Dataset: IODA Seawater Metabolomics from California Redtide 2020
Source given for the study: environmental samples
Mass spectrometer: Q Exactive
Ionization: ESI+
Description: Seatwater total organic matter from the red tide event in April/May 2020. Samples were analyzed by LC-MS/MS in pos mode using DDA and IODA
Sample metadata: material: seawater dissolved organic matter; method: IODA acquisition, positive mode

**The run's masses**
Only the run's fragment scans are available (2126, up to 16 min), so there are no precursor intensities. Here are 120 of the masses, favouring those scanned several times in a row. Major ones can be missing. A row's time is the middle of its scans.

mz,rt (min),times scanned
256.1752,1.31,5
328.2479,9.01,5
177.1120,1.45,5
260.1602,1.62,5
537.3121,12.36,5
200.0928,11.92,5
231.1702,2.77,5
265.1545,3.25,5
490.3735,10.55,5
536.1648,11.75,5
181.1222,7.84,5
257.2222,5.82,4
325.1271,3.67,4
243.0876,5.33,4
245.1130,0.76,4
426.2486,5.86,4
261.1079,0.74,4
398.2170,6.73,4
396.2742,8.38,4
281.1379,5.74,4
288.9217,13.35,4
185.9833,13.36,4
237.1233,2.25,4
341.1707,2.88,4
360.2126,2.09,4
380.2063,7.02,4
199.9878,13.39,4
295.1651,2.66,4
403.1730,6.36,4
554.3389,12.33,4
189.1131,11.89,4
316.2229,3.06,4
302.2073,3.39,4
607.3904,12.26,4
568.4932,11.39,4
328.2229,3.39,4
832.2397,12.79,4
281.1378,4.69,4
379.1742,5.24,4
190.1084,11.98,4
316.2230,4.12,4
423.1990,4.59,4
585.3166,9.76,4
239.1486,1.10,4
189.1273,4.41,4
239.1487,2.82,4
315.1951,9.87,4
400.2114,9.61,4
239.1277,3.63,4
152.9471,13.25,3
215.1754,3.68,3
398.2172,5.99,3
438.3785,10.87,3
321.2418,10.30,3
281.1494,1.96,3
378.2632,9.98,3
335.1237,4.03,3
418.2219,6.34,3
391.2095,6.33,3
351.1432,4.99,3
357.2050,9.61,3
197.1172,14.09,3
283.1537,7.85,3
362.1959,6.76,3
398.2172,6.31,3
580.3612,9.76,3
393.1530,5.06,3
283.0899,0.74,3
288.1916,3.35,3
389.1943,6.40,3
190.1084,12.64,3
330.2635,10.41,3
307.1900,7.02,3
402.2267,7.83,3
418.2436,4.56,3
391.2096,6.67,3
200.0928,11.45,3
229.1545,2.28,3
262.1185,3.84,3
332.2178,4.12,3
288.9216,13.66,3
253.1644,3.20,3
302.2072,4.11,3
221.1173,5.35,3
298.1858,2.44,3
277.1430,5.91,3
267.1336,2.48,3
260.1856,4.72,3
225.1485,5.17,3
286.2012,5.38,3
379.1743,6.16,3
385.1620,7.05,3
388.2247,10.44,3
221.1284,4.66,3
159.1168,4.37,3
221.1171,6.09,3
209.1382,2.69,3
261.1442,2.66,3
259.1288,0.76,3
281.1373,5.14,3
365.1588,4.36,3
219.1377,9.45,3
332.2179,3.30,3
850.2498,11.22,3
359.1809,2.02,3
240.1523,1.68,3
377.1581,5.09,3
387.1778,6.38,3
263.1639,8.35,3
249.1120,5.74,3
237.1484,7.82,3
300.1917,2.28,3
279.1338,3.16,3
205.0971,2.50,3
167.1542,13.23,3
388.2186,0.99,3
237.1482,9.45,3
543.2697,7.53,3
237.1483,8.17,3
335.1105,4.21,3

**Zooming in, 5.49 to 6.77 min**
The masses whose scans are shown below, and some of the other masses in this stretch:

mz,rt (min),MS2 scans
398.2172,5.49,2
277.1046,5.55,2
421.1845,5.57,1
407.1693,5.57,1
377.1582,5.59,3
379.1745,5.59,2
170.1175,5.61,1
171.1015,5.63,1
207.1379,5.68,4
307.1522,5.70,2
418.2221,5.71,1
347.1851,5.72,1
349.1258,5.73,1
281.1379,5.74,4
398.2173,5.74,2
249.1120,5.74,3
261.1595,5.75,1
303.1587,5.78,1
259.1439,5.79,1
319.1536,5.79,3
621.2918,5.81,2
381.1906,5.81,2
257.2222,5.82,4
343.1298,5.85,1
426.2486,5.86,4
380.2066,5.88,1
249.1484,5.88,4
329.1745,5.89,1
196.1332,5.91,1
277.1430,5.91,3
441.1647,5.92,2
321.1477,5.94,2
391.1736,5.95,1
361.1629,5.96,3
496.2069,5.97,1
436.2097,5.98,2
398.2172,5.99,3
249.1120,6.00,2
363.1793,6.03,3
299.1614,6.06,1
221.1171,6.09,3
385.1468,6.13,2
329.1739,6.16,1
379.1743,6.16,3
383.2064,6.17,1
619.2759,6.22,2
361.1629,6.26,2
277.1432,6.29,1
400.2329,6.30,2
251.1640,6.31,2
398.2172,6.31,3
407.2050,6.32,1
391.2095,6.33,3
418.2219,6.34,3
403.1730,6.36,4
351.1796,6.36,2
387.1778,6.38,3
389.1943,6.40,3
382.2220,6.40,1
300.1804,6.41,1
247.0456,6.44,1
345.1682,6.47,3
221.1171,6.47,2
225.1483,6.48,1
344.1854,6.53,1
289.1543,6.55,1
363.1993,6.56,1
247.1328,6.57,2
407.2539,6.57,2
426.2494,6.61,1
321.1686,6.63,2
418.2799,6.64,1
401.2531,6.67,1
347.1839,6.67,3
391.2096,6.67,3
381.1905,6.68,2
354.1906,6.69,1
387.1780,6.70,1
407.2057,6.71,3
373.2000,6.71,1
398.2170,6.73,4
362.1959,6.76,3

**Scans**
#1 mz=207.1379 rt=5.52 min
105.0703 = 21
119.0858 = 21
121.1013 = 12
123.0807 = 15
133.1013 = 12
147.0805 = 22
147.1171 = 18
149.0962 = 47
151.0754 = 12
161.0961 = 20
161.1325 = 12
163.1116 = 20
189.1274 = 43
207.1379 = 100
C13H19O2+; most likely C13H18O2 as [M+H]+. No structure assigned. Confidence 0.78.
Assigned peaks: 105.0703: C8H9+ | 119.0858: C9H11+ loss of C4H8O2 | 147.0805: C10H11O+ loss of C3H8O | 147.1171: C11H15+ loss of C2H4O2 | 149.0962: C10H13O+ loss of C3H6O | 151.0754: C9H11O2+ loss of C4H8 | 161.0961: C11H13O+ loss of C2H6O | 161.1325: C12H17+ loss of CH2O2 | 163.1116: C11H15O+ loss of C2H4O | 189.1274: C13H17O+ loss of H2O | 207.1379: C13H19O2+ precursor
Ranked candidates for C13H18O2 [M+H]+: 4-Oxo-b-ionone, CC(=O)C=CC1=C(C)C(=O)CCC1(C)C, p=0.07 | CC1=CCC2(O1)C(C)=CC(=O)CC2(C)C, p=0.06 | 3,5,5-trimethyl-4-[(E)-3-oxobut-1-enyl]cyclohex-3-en-1-one, CC(=O)C=CC1=C(C)CC(=O)CC1(C)C, p=0.05 | not listed, p=0.82

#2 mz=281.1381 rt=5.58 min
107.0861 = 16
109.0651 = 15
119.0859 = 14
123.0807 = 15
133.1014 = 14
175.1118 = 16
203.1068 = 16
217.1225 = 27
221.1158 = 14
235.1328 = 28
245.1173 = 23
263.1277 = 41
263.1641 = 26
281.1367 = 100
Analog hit: artemisinin | CC1CCC2C(C)C(=O)OC3OC4(C)CCC1C32OO4 | [M+H-H2O]+ | delta +15.9949 | +O. That gives C15H21O5+. The formula is firmer than the structure.
Assigned peaks: 107.0861: C8H11+ | 109.0651: C7H9O+ | 119.0859: C9H11+ | 175.1118: C12H15O+ | 203.1068: C13H15O2+ loss of C2H6O3 | 217.1225: C14H17O2+ loss of CH2O2 + H2O | 235.1328: C14H19O3+ loss of CH2O2 | 245.1173: C15H17O3+ loss of 2 H2O | 263.1277: C15H19O4+ loss of H2O | 281.1367: C15H21O5+ precursor

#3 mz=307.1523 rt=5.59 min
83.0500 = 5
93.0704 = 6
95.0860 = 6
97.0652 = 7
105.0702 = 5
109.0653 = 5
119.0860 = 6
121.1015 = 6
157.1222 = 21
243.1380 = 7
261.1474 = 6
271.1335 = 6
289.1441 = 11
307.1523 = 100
Losses from the precursor: CH2O2 to 261.1474, CH2O2 + H2O to 243.1380. Fragments with one fitting formula: 157.1222 C9H17O2+, 119.0860 C9H11+, 109.0653 C7H9O+, 105.0702 C8H9+, 97.0652 C6H9O+, 95.0860 C7H11+, 93.0704 C7H9+.

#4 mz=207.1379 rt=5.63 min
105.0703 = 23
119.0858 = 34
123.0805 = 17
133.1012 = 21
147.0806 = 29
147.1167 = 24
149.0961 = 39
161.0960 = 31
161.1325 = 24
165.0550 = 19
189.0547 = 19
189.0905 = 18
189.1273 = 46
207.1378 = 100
Ion formula C13H19O2+; adduct and structure open. Confidence 1.00.
Assigned peaks: 105.0703: C8H9+ | 119.0858: C9H11+ loss of C4H8O2 | 147.0806: C10H11O+ loss of C3H8O | 147.1167: C11H15+ loss of C2H4O2 | 149.0961: C10H13O+ loss of C3H6O | 161.0960: C11H13O+ loss of C2H6O | 161.1325: C12H17+ loss of CH2O2 | 189.1273: C13H17O+ loss of H2O | 207.1378: C13H19O2+ precursor

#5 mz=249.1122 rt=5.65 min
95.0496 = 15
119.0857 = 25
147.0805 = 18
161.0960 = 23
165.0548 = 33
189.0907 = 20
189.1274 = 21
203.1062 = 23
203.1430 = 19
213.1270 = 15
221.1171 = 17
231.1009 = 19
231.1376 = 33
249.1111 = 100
Losses from the precursor: CO to 221.1171, CH2O2 to 203.1062, C2H4O2 to 189.0907. Fragments with one fitting formula: 119.0857 C9H11+, 95.0496 C6H7O+.

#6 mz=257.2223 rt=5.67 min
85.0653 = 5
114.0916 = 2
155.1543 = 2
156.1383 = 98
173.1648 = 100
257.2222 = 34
C14H29N2O2+; most likely C14H28N2O2 as [M+H]+. No structure assigned. Confidence 0.99.
Assigned peaks: 85.0653: C5H9O+ | 156.1383: C9H18NO+ | 173.1648: C9H21N2O+ loss of C5H8O | 257.2222: C14H29N2O2+ precursor
Ranked candidates for C14H28N2O2 [M+H]+: 3-methyl-N-[4-(3-methylbutanoylamino)butyl]butanamide, CC(C)CC(=O)NCCCCNC(=O)CC(C)C, p=0.10 | not listed, p=0.90

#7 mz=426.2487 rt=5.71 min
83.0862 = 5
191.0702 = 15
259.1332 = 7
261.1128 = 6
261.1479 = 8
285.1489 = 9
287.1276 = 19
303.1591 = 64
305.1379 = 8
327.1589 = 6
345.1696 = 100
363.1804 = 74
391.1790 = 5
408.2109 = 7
C22H36NO7+; most likely C22H32O7 as [M+NH4]+. No structure assigned. A better scan would help confirm this. Confidence 0.73.
Assigned peaks: 83.0862: C6H11+ | 191.0702: C11H11O3+ | 327.1589: C20H23O4+ | 345.1696: C20H25O5+ | 363.1804: C20H27O6+

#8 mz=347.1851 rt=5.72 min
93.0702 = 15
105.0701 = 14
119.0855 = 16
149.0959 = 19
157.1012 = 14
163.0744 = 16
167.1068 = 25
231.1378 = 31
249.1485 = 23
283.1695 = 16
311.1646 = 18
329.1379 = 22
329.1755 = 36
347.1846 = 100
Ion formula C20H27O5+; adduct and structure open. Confidence 1.00.
Assigned peaks: 93.0702: C7H9+ | 105.0701: C8H9+ | 119.0855: C9H11+ | 149.0959: C10H13O+ | 157.1012: C12H13+ | 167.1068: C10H15O2+ | 231.1378: C15H19O2+ | 249.1485: C15H21O3+ loss of C5H6O2 | 283.1695: C19H23O2+ loss of CH2O2 + H2O | 311.1646: C20H23O3+ loss of 2 H2O | 329.1755: C20H25O4+ loss of H2O | 347.1846: C20H27O5+ precursor

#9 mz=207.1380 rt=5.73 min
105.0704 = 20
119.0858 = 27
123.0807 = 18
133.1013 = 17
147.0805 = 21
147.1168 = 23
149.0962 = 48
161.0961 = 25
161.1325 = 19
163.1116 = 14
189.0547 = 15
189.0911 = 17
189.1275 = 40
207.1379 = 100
Ion formula C13H19O2+; adduct and structure open. Confidence 1.00.
Assigned peaks: 105.0704: C8H9+ | 119.0858: C9H11+ loss of C4H8O2 | 147.0805: C10H11O+ loss of C3H8O | 147.1168: C11H15+ loss of C2H4O2 | 149.0962: C10H13O+ loss of C3H6O | 161.0961: C11H13O+ loss of C2H6O | 161.1325: C12H17+ loss of CH2O2 | 163.1116: C11H15O+ loss of C2H4O | 189.1275: C13H17O+ loss of H2O | 207.1379: C13H19O2+ precursor

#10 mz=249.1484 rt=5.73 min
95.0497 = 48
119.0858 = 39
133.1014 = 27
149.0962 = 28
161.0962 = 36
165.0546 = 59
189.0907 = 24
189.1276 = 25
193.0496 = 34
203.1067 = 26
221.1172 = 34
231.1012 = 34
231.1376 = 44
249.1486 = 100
Ion formula C15H21O3+; adduct and structure open. Confidence 1.00.
Assigned peaks: 95.0497: C6H7O+ | 119.0858: C9H11+ | 149.0962: C10H13O+ | 161.0962: C11H13O+ loss of C4H8O2 | 165.0546: C9H9O3+ loss of C6H12 | 189.0907: C12H13O2+ loss of C3H8O | 189.1276: C13H17O+ loss of C2H4O2 | 203.1067: C13H15O2+ loss of C2H6O | 221.1172: C13H17O3+ loss of C2H4 | 231.1376: C15H19O2+ loss of H2O | 249.1486: C15H21O3+ precursor

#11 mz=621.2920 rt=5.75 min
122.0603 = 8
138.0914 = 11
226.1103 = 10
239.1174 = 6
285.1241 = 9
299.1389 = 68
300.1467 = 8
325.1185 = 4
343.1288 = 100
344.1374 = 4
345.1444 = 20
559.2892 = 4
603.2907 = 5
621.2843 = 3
C33H41N4O8+; most likely C33H40N4O8 as [M+H]+. No structure assigned. Confidence 0.97. Likely class: Tetrapyrroles and derivatives.
Assigned peaks: 122.0603: C7H8NO+ | 138.0914: C8H12NO+ | 226.1103: C14H14N2O+• | 285.1241: C16H17N2O3+ | 299.1389: C17H19N2O3+ | 325.1185: C18H17N2O4+ | 343.1288: C18H19N2O5+ | 345.1444: C18H21N2O5+
Ranked candidates for C33H40N4O8 [M+H]+: C=CC1=C(C)C(=O)NC1(O)Cc1[nH]c(Cc2[nH]c3c(c2C)C(=O)CC3=C2NC(C(=O)O)C(C)C2CCC(=O)O)c(CC)c1CO, p=0.16 | C=CC1=C(C)C(=O)NC1(O)Cc1[nH]c(Cc2[nH]c3c(c2C)C(=O)CC3=C2NC(CC(=O)O)C(C)C2CC(=O)O)c(CC)c1CO, p=0.04 | not listed, p=0.80

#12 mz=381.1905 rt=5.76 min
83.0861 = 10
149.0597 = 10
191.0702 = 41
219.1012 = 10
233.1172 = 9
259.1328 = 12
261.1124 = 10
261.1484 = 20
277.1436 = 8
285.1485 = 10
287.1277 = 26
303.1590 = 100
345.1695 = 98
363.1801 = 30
C20H29O7+; most likely C20H28O7 as [M+H]+. No structure assigned. Confidence 0.98.
Assigned peaks: 83.0861: C6H11+ | 149.0597: C9H9O2+ | 191.0702: C11H11O3+ | 219.1012: C13H15O3+ | 233.1172: C14H17O3+ | 259.1328: C16H19O3+ | 261.1124: C15H17O4+ | 261.1484: C16H21O3+ | 277.1436: C16H21O4+ | 285.1485: C18H21O3+ | 287.1277: C17H19O4+ | 303.1590: C18H23O4+ loss of C2H6O3 | 345.1695: C20H25O5+ loss of 2 H2O | 363.1801: C20H27O6+ loss of H2O

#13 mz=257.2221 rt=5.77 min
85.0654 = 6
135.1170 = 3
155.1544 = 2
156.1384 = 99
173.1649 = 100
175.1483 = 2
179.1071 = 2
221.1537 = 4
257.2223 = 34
C14H29N2O2+; most likely C14H28N2O2 as [M+H]+. No structure assigned. Confidence 0.98.
Assigned peaks: 85.0654: C5H9O+ | 156.1384: C9H18NO+ | 173.1649: C9H21N2O+ loss of C5H8O | 257.2223: C14H29N2O2+ precursor
Ranked candidates for C14H28N2O2 [M+H]+: 3-methyl-N-[4-(3-methylbutanoylamino)butyl]butanamide, CC(C)CC(=O)NCCCCNC(=O)CC(C)C, p=0.10 | not listed, p=0.90

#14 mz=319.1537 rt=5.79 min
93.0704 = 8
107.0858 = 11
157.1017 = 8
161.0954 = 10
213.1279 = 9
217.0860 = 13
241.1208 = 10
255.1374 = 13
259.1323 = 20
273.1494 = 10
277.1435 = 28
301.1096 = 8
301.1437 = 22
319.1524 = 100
Losses from the precursor: H2O to 301.1437, C2H2O to 277.1435, C2H4O2 to 259.1323, CH2O2 + H2O to 255.1374. Fragments with one fitting formula: 157.1017 C12H13+, 107.0858 C8H11+, 93.0704 C7H9+.

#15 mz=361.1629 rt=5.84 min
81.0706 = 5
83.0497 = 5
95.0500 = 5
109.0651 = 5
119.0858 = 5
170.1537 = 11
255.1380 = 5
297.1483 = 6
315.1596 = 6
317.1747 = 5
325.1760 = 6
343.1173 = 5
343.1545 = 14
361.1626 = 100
Losses from the precursor: H2O to 343.1545, CO2 to 317.1747, CH2O2 + H2O to 297.1483. Fragments with one fitting formula: 119.0858 C9H11+, 109.0651 C7H9O+, 83.0497 C5H7O+. Formula candidates: C19H22N4NaO2+, score 0.09.

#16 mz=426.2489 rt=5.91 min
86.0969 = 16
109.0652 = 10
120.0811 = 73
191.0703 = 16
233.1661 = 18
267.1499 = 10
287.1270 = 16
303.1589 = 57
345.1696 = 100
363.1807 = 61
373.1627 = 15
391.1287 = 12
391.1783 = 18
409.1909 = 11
Best ion formula, uncertain: C22H36NO7+. A better scan would help confirm this. Confidence 0.76.
Assigned peaks: 109.0652: C7H9O+ | 191.0703: C11H11O3+ | 345.1696: C20H25O5+ | 363.1807: C20H27O6+

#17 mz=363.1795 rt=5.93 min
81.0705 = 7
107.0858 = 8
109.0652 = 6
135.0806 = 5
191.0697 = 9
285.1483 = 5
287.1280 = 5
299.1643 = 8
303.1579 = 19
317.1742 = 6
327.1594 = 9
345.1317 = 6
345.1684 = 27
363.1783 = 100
Losses from the precursor: 2 H2O to 327.1594, CH2O2 to 317.1742, CH2O2 + H2O to 299.1643. Fragments with one fitting formula: 109.0652 C7H9O+, 107.0858 C8H11+, 81.0705 C6H9+.

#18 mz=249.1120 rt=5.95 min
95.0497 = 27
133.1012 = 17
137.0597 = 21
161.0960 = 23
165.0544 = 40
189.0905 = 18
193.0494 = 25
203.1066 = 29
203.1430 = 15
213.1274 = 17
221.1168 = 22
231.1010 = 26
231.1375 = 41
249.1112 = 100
Ion formula C14H17O4+; adduct and structure open. Confidence 0.99.
Assigned peaks: 95.0497: C6H7O+ | 137.0597: C8H9O2+ | 161.0960: C11H13O+ loss of C3H4O3 | 165.0544: C9H9O3+ loss of C5H8O | 189.0905: C12H13O2+ loss of C2H4O2 | 193.0494: C10H9O4+ loss of C4H8 | 203.1066: C13H15O2+ loss of CH2O2 | 221.1168: C13H17O3+ loss of CO | 249.1112: C14H17O4+ precursor

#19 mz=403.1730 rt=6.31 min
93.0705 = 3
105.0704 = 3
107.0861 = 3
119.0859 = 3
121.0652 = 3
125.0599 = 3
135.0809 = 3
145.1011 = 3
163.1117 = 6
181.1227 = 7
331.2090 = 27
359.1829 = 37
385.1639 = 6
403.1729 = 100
C20H28NaO7+; most likely C20H28O7 as [M+Na]+. No structure assigned. Confidence 0.79.
Assigned peaks: 93.0705: C7H9+ | 105.0704: C8H9+ | 107.0861: C8H11+ | 119.0859: C9H11+ | 121.0652: C8H9O+ | 125.0599: C7H9O2+ | 163.1117: C11H15O+ | 181.1227: C11H17O2+ | 359.1829: C19H28NaO5+ loss of CO2 | 385.1639: C20H26NaO6+ loss of H2O | 403.1729: C20H28NaO7+ precursor

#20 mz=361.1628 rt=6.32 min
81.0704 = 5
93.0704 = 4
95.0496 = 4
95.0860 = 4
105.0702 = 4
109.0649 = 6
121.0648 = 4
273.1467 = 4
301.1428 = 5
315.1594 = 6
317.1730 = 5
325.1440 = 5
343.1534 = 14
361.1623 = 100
Losses from the precursor: H2O to 343.1534, CO2 to 317.1730, CH2O2 to 315.1594, C2H4O2 to 301.1428. Fragments with one fitting formula: 121.0648 C8H9O+, 109.0649 C7H9O+, 105.0702 C8H9+, 95.0860 C7H11+, 95.0496 C6H7O+, 93.0704 C7H9+, 81.0704 C6H9+.

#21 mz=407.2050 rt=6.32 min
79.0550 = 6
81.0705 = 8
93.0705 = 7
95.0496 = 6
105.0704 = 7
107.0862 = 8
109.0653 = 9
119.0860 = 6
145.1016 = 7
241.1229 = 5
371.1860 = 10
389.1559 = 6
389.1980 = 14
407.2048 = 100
Losses from the precursor: 2 H2O to 371.1860. Formula candidates: C22H31O7+, score 0.73. Top candidate: [M+H]+ of C22H30O7. Under C22H31O7+: fragments: 389.1980 C22H29O6+, 371.1860 C22H27O5+, 241.1229 C16H17O2+, 119.0860 C9H11+, 109.0653 C7H9O+, 107.0862 C8H11+, 105.0704 C8H9+, 95.0496 C6H7O+, 93.0705 C7H9+, 81.0705 C6H9+, 79.0550 C6H7+. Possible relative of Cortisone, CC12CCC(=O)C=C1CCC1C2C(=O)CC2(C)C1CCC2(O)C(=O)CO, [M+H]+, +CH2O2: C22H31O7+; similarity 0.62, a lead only.

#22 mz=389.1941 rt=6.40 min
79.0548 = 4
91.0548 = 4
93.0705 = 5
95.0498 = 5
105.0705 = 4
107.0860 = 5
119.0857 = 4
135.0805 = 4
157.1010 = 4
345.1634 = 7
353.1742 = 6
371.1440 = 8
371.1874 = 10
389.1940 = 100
Losses from the precursor: 2 H2O to 353.1742. Fragments with one fitting formula: 157.1010 C12H13+, 119.0857 C9H11+, 107.0860 C8H11+, 105.0705 C8H9+, 95.0498 C6H7O+, 93.0705 C7H9+, 91.0548 C7H7+, 79.0548 C6H7+. Often a marker: 91.0548 (benzyl or tropylium); isomers are possible.

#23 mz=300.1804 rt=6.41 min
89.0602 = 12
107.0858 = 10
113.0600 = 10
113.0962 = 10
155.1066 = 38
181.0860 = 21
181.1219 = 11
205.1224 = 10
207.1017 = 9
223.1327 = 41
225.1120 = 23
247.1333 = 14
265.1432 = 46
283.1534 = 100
C15H26NO5+; most likely C15H22O5 as [M+NH4]+. No structure assigned. Confidence 0.98.
Assigned peaks: 89.0602: C4H9O2+ | 107.0858: C8H11+ | 113.0600: C6H9O2+ | 113.0962: C7H13O+ | 155.1066: C9H15O2+ | 181.0860: C10H13O3+ | 181.1219: C11H17O2+ | 205.1224: C13H17O2+ | 207.1017: C12H15O3+ | 223.1327: C13H19O3+ loss of C2H7NO2 | 225.1120: C12H17O4+ loss of C3H9NO | 247.1333: C15H19O3+ loss of 2 H2O + NH3 | 265.1432: C15H21O4+ loss of H2O + NH3

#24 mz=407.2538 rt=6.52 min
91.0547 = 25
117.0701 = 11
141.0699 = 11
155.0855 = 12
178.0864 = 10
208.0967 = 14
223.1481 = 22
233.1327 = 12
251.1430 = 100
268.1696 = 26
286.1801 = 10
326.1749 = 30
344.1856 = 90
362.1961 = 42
Losses from the precursor: C2H7N to 362.1961. Fragments with one fitting formula: 155.0855 C12H11+, 141.0699 C11H9+, 117.0701 C9H9+, 91.0547 C7H7+. Often a marker: 91.0547 (benzyl or tropylium); isomers are possible. Formula candidates: C22H35N2O5+, score 0.42.

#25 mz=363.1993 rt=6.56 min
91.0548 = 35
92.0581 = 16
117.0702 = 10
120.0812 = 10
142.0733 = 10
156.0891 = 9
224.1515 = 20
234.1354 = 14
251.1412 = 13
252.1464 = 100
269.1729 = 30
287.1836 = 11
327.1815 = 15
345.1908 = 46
Best ion formula, uncertain: C20H28NO5+. What was isolated is the M+1 isotope of that ion.

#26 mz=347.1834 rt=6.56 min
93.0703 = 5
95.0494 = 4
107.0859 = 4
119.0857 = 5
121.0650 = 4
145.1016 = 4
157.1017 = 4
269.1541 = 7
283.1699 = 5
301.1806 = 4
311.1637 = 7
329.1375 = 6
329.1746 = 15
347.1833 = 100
Losses from the precursor: H2O to 329.1746, 2 H2O to 311.1637. Fragments with one fitting formula: 157.1017 C12H13+, 121.0650 C8H9O+, 119.0857 C9H11+, 107.0859 C8H11+, 95.0494 C6H7O+, 93.0703 C7H9+.

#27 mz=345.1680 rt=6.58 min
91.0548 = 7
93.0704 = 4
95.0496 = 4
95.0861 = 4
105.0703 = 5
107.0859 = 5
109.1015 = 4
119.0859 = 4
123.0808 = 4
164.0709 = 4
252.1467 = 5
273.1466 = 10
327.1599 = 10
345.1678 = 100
Best ion formula, uncertain: C18H26NaO5+. Confidence 0.73.
Assigned peaks: 91.0548: C7H7+ | 93.0704: C7H9+ | 95.0496: C6H7O+ | 95.0861: C7H11+ | 105.0703: C8H9+ | 107.0859: C8H11+ | 109.1015: C8H13+ | 119.0859: C9H11+ | 273.1466: C15H22NaO3+ loss of C3H4O2 | 345.1678: C18H26NaO5+ precursor

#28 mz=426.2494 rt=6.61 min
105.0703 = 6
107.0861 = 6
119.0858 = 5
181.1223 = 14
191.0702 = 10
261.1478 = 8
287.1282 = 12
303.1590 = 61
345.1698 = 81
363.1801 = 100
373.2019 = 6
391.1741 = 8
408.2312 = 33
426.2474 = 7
Fragments with one fitting formula: 119.0858 C9H11+, 107.0861 C8H11+, 105.0703 C8H9+.

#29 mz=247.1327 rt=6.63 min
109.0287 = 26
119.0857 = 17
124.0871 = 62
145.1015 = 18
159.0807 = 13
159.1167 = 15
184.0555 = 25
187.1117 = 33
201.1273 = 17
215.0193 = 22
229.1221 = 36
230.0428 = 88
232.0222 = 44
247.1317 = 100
Losses from the precursor: H2O to 229.1221, CH2O2 to 201.1273, C2H4O2 to 187.1117. Fragments with one fitting formula: 159.1167 C12H15+, 124.0871 C6H10N3+, 119.0857 C9H11+, 109.0287 C6H5O2+.

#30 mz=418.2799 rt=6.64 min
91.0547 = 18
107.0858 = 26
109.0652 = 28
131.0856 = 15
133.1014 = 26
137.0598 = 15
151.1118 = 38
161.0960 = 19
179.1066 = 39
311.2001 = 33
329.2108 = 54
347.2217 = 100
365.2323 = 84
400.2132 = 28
Best ion formula, uncertain: C21H40NO7+. Another ion of the same compound would help confirm this. Confidence 0.87.
Assigned peaks: 91.0547: C7H7+ | 107.0858: C8H11+ | 109.0652: C7H9O+ | 137.0598: C8H9O2+ | 151.1118: C10H15O+ | 161.0960: C11H13O+ | 179.1066: C11H15O2+ | 329.2108: C21H29O3+ | 347.2217: C21H31O4+ | 365.2323: C21H33O5+ loss of 2 H2O + NH3

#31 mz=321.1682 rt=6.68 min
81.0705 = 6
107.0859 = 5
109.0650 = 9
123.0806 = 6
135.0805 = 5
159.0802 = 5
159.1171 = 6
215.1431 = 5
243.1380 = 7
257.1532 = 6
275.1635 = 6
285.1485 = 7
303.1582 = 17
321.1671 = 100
Losses from the precursor: H2O to 303.1582, 2 H2O to 285.1485, CH2O2 to 275.1635, CH2O2 + H2O to 257.1532. Fragments with one fitting formula: 159.1171 C12H15+, 109.0650 C7H9O+, 107.0859 C8H11+, 81.0705 C6H9+.

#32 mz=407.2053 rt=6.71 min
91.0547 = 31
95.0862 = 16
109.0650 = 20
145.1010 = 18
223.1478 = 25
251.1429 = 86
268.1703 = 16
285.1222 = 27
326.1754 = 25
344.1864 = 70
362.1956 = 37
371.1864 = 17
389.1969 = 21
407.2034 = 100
Losses from the precursor: H2O to 389.1969. Fragments with one fitting formula: 109.0650 C7H9O+, 95.0862 C7H11+, 91.0547 C7H7+. Often a marker: 91.0547 (benzyl or tropylium); isomers are possible.

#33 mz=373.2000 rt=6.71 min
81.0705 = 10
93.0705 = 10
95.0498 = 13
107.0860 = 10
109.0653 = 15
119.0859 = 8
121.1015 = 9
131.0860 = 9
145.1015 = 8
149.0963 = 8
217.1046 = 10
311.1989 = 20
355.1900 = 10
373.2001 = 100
Best ion formula, uncertain: C22H29O5+. Confidence 0.67.
Assigned peaks: 81.0705: C6H9+ | 93.0705: C7H9+ | 95.0498: C6H7O+ | 107.0860: C8H11+ | 109.0653: C7H9O+ | 119.0859: C9H11+ | 149.0963: C10H13O+ | 355.1900: C22H27O4+ loss of H2O | 373.2001: C22H29O5+ precursor

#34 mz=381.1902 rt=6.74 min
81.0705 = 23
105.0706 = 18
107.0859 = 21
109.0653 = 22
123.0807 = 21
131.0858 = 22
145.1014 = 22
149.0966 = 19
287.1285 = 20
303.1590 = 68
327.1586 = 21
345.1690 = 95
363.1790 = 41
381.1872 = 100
Losses from the precursor: 2 H2O to 345.1690, 3 H2O to 327.1586. Fragments with one fitting formula: 149.0966 C10H13O+, 109.0653 C7H9O+, 107.0859 C8H11+, 105.0706 C8H9+, 81.0705 C6H9+.

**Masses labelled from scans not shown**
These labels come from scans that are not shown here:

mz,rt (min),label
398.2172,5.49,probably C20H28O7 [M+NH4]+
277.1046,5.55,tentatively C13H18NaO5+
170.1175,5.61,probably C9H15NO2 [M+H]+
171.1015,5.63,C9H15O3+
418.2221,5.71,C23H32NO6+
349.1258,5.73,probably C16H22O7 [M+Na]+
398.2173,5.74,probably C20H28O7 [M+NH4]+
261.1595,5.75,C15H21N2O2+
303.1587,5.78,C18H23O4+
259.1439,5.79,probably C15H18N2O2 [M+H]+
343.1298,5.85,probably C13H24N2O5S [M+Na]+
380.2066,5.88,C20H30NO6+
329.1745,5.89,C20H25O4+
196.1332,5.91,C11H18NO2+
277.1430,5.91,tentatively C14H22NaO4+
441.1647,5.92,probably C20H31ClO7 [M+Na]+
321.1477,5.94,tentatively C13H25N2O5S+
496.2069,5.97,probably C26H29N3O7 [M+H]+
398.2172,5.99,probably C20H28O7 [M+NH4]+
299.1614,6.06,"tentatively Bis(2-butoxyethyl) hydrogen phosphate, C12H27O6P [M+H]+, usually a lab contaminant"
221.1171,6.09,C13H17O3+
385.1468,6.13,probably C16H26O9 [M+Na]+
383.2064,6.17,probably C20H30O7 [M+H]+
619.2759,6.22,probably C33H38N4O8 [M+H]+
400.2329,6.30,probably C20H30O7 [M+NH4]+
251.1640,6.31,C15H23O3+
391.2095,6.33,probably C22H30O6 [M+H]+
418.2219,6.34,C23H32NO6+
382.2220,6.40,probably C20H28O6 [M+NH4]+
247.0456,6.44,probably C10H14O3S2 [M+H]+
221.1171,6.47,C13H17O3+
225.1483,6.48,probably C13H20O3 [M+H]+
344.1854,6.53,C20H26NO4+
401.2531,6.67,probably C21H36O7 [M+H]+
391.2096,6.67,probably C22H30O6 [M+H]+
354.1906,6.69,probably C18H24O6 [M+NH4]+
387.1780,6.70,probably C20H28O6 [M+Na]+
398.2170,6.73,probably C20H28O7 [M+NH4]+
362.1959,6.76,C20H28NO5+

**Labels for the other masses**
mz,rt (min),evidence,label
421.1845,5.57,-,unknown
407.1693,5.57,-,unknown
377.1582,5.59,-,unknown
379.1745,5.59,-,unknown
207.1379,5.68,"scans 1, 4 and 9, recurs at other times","probably C13H18O2 [M+H]+ (perhaps background, or a peak's tail)"
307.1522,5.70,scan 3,unknown
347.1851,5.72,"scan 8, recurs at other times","C20H27O5+ (perhaps background, or a peak's tail)"
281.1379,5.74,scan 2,C15H21O5+
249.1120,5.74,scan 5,unknown
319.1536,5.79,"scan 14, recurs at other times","unknown (perhaps background, or a peak's tail)"
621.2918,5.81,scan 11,probably C33H40N4O8 [M+H]+
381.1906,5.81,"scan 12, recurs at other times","probably C20H28O7 [M+H]+ (perhaps background, or a peak's tail)"
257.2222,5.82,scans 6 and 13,probably C14H28N2O2 [M+H]+
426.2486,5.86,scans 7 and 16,probably C22H32O7 [M+NH4]+
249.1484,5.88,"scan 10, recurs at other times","C15H21O3+ (perhaps background, or a peak's tail)"
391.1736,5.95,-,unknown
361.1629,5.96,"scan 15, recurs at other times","unknown (perhaps background, or a peak's tail)"
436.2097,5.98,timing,probably [M+NH4]+ of the molecule that gives 441.1647 (C20H31ClO7)
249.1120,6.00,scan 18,C14H17O4+
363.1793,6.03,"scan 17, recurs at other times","unknown (perhaps background, or a peak's tail)"
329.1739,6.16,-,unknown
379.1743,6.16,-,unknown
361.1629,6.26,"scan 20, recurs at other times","unknown (perhaps background, or a peak's tail)"
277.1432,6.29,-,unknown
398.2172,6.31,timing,probably [M+NH4]+ of the molecule that gives 403.1730 (C20H28O7)
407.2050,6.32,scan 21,unknown
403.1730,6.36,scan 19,probably C20H28O7 [M+Na]+
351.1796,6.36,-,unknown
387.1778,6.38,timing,probably [M+Na]+ of the molecule that gives 382.2220 (C20H28O6)
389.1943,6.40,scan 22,unknown
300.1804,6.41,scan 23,probably C15H22O5 [M+NH4]+
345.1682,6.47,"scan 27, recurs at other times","tentatively C18H26NaO5+ (perhaps background, or a peak's tail)"
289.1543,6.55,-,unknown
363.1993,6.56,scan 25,perhaps an isotope peak of C20H28NO5+
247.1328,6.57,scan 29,unknown
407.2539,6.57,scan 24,unknown
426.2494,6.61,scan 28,unknown
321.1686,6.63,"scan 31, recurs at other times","unknown (perhaps background, or a peak's tail)"
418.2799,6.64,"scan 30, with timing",probably [M+NH4]+ of the molecule that gives 401.2531 (C21H36O7)
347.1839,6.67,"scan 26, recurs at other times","unknown (perhaps background, or a peak's tail)"
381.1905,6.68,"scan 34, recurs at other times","unknown (perhaps background, or a peak's tail)"
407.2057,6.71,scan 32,unknown
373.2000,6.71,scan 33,tentatively C22H29O5+

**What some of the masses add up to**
- At 5.92 min, 2 masses probably come from one molecule, C20H31ClO7: 441.1647 [M+Na]+ and 436.2097 [M+NH4]+.
- At 6.36 min, 2 masses probably come from one molecule, C20H28O7: 403.1730 [M+Na]+ and 398.2172 [M+NH4]+.
- At 6.40 min, 2 masses probably come from one molecule, C20H28O6: 382.2220 [M+NH4]+ and 387.1778 [M+Na]+.
- At 6.67 min, 2 masses probably come from one molecule, C21H36O7: 401.2531 [M+H]+ and 418.2799 [M+NH4]+.